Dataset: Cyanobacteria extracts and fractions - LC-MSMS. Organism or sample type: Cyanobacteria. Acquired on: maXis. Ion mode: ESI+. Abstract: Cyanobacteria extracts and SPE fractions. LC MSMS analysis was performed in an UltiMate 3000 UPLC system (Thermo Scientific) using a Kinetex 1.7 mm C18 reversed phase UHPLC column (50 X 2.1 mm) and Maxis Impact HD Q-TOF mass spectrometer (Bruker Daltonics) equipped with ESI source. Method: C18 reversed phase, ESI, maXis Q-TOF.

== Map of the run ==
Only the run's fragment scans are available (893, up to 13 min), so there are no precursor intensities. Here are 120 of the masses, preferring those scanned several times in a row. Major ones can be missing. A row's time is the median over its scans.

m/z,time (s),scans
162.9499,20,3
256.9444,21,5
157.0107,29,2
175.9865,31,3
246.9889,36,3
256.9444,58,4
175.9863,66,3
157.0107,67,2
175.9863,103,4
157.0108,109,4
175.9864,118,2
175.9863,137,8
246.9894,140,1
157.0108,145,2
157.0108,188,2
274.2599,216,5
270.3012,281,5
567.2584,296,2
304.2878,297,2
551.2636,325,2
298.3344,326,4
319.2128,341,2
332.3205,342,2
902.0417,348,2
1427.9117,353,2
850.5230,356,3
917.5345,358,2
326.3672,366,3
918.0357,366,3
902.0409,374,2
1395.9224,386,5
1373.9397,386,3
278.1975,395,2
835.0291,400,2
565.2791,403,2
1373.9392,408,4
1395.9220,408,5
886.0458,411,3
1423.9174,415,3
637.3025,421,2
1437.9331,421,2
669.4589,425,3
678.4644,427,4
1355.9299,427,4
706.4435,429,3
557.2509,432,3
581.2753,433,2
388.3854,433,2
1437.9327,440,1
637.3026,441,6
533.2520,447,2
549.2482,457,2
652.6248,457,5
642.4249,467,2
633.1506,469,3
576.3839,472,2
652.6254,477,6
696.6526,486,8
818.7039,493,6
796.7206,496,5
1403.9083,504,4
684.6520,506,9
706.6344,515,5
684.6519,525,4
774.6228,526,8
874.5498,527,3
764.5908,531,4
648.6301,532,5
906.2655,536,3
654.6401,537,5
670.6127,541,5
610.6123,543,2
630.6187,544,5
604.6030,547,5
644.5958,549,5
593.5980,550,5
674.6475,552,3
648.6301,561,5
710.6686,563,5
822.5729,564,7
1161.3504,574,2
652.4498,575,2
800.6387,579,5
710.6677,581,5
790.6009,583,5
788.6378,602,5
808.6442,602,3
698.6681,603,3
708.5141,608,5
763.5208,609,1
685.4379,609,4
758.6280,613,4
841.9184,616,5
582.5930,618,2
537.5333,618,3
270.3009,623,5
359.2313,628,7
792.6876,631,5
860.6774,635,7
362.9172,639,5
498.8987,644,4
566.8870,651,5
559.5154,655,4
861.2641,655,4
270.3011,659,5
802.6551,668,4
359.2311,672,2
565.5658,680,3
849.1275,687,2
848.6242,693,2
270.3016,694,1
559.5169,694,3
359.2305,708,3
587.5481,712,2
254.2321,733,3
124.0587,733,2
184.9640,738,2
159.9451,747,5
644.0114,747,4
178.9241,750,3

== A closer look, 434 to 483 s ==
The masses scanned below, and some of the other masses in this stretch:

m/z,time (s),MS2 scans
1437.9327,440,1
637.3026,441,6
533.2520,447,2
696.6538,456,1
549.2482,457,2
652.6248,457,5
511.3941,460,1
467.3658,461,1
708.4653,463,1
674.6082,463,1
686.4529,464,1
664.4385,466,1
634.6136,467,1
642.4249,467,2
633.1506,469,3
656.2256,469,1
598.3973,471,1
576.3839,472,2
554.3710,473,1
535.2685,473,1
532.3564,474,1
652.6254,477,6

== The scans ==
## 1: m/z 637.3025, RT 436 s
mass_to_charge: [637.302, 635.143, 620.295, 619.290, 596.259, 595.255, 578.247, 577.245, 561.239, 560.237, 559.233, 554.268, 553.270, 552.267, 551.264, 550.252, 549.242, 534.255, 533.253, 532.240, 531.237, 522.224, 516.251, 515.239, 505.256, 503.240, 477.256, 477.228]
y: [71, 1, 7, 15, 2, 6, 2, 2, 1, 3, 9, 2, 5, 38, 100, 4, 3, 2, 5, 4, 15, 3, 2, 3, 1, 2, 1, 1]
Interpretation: Formula candidates: C36H45O10+ 0.81; C24H49N2O17+ 0.08. If right, neutral C36H44O10, [M+H]+. If C36H45O10+: assigned product ions: 619.290 C36H43O9+, 595.255 C33H39O10+, 559.233 C33H35O8+, 551.264 C32H39O8+, 533.253 C32H37O7+, 531.237 C32H35O7+. Mass differences fit H2O to 619.290.

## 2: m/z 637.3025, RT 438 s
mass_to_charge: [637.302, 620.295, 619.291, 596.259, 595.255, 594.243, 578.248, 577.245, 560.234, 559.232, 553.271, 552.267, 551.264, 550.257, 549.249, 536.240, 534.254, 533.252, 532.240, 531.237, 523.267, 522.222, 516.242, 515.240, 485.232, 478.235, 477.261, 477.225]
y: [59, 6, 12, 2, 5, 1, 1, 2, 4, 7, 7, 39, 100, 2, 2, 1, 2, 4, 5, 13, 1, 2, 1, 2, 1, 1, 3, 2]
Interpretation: Formula candidates: C34H46NaO10+ 0.16; C24H49N2O17+ 0.08. Mass differences fit H2O to 619.291.

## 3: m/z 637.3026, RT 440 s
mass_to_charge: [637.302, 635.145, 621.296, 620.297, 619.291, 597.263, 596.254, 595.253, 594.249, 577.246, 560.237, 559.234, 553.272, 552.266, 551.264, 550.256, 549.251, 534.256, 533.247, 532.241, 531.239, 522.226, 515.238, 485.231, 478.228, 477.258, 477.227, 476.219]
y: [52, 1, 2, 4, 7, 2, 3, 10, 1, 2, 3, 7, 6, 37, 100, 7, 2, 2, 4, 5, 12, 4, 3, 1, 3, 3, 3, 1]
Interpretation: Formula candidates: C34H46NaO10+ 0.10.

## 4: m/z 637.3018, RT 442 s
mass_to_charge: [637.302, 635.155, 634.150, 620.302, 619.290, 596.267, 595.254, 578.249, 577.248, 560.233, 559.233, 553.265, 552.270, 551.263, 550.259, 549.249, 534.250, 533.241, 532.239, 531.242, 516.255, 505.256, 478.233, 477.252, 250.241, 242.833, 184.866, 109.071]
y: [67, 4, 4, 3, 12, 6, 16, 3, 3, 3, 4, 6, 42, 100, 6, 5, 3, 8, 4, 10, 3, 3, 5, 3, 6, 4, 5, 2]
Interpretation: Mass differences fit H2O to 619.290, C3H6 to 595.254.

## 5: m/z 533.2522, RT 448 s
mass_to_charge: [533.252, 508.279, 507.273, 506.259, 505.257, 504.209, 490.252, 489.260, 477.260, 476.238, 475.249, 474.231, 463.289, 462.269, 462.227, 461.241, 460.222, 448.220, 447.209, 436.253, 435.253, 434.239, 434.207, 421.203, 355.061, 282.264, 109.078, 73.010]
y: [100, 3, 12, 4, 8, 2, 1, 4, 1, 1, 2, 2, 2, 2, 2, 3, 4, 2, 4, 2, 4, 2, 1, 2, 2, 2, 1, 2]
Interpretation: Mass differences fit CO to 505.257, CO2 to 489.260.

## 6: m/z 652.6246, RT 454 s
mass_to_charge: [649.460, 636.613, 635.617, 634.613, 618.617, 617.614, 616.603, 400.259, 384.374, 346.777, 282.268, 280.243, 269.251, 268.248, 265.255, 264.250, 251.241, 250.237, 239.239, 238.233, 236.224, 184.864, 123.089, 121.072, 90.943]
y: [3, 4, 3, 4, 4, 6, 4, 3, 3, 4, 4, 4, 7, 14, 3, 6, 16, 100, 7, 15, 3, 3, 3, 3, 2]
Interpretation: The ion is C41H82NO4+. Some main peaks are unassigned, so the spectrum may be mixed.

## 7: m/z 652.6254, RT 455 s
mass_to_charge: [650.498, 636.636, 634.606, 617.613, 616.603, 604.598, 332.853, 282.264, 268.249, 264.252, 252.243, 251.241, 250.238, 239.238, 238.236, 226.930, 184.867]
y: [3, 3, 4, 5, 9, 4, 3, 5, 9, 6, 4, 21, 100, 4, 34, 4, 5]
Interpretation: The ion is C41H82NO4+. Some main peaks are unassigned, so the spectrum may be mixed.

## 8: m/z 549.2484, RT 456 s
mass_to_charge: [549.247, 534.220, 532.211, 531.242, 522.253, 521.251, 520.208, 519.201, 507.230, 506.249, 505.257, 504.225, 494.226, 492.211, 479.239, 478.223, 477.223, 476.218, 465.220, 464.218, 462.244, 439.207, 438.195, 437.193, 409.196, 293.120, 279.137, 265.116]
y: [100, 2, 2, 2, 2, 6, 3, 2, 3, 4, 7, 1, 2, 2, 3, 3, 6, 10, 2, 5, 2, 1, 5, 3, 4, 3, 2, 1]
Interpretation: Mass differences fit CO to 521.251, CO2 to 505.257, CH3NO to 504.225.

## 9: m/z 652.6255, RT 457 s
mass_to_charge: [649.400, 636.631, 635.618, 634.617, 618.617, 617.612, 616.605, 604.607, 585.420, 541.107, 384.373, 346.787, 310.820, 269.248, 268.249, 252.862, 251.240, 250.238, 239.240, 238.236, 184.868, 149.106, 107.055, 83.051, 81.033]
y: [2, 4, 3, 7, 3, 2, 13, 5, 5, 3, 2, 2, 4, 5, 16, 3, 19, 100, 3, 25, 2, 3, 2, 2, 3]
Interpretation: The ion is C41H82NO4+. Some main peaks are unassigned, so the spectrum may be mixed.

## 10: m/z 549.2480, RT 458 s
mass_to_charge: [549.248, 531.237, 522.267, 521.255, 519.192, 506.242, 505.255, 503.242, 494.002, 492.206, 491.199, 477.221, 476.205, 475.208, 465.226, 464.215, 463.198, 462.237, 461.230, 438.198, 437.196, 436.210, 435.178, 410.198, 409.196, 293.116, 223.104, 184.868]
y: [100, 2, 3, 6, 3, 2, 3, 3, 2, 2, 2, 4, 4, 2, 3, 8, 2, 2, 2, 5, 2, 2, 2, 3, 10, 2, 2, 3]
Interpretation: Formula candidates: C20H41N2O15+ 0.22. Mass differences fit H2O to 531.237, HNCO to 506.242, CO2 to 505.255, CH2O2 to 503.242.

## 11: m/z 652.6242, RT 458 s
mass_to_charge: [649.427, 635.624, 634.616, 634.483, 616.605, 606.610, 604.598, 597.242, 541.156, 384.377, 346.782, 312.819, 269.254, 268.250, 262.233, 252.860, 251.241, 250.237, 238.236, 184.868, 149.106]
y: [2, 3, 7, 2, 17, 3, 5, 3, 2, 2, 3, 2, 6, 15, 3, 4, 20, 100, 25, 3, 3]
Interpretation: The ion is C41H82NO4+. Some main peaks are unassigned, so the spectrum may be mixed.

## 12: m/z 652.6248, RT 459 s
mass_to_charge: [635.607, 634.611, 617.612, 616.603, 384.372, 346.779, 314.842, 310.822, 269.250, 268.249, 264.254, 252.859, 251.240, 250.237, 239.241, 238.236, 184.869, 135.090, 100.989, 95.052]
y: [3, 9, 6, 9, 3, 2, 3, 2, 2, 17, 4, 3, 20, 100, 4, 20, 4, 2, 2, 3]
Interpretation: The ion is C41H82NO4+. Some main peaks are unassigned, so the spectrum may be mixed.

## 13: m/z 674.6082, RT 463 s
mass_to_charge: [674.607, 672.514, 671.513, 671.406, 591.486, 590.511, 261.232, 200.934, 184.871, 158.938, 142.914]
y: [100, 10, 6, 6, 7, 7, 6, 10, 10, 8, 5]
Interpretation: The ion is C41H81NNaO4+. Another ion of the same compound would help confirm this.

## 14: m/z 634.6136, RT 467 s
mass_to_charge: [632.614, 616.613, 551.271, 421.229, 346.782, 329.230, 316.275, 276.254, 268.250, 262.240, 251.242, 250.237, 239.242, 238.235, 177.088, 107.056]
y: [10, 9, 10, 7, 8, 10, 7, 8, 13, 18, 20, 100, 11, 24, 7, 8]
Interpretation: Tentative composition C41H80NO3+. Another ion of the same compound would help confirm this.

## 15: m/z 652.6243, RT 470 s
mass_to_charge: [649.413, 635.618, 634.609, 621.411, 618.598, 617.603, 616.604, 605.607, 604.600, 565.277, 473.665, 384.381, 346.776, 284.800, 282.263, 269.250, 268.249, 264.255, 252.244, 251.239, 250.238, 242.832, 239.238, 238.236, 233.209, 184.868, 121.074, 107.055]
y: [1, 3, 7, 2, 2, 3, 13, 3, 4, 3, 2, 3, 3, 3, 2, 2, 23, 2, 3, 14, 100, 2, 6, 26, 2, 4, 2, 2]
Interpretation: The ion is C41H82NO4+. Some main peaks are unassigned, so the spectrum may be mixed.

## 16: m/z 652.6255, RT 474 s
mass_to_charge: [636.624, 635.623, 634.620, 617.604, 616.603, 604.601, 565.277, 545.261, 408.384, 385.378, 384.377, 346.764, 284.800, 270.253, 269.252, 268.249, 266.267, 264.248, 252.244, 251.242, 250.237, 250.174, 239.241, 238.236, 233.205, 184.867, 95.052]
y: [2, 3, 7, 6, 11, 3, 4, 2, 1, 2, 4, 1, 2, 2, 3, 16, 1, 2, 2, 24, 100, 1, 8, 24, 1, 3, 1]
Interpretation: The ion is C41H82NO4+. Some main peaks are unassigned, so the spectrum may be mixed.

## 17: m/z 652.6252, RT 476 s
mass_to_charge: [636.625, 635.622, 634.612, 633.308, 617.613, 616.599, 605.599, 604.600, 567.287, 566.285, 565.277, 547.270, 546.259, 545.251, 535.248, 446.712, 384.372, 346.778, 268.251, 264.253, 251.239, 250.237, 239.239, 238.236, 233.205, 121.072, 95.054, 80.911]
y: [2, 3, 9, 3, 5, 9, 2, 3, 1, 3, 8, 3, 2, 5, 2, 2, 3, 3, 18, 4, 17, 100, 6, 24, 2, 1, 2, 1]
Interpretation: The ion is C41H82NO4+. Some main peaks are unassigned, so the spectrum may be mixed.

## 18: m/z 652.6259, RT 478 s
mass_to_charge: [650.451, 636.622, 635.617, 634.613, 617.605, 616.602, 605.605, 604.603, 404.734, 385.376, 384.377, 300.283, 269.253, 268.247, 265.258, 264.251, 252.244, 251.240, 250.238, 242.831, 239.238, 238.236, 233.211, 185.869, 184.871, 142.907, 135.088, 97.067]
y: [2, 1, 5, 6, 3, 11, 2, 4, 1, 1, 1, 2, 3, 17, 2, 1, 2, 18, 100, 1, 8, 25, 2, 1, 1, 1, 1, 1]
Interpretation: The ion is C41H82NO4+. Some main peaks are unassigned, so the spectrum may be mixed.

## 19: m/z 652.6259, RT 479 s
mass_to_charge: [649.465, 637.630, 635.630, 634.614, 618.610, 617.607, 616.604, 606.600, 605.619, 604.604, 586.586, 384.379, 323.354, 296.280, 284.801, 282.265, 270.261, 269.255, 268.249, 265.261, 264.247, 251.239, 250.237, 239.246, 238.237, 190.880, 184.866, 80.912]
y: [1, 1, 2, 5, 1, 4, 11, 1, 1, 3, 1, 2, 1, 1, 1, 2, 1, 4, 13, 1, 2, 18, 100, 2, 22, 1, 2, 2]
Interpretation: The ion is C41H82NO4+. Some main peaks are unassigned, so the spectrum may be mixed.

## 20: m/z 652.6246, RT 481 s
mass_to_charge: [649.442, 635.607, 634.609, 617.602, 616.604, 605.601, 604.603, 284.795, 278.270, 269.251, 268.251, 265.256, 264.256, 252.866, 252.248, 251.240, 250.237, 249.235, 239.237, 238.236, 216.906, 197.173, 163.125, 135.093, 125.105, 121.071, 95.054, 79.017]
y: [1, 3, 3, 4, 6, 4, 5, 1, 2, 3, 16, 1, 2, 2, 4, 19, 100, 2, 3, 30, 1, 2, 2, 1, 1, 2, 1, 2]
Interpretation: The ion is C41H82NO4+. Some main peaks are unassigned, so the spectrum may be mixed.

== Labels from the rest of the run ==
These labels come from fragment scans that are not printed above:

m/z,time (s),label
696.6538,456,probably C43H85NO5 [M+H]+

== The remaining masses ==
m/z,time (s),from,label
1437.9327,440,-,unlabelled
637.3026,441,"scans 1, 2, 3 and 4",unlabelled
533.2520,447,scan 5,unlabelled
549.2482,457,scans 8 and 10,unlabelled
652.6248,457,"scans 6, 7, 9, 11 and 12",probably C41H82NO4+ (the spectrum may be mixed)
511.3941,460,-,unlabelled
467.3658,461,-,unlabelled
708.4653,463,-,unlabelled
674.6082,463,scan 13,probably C41H81NNaO4+
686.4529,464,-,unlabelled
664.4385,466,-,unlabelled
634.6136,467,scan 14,tentatively C41H80NO3+
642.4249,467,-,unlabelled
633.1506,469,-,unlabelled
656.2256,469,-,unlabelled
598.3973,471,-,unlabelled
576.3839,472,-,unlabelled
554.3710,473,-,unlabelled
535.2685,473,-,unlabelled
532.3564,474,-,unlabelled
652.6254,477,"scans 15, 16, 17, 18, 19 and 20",probably C41H82NO4+ (the spectrum may be mixed)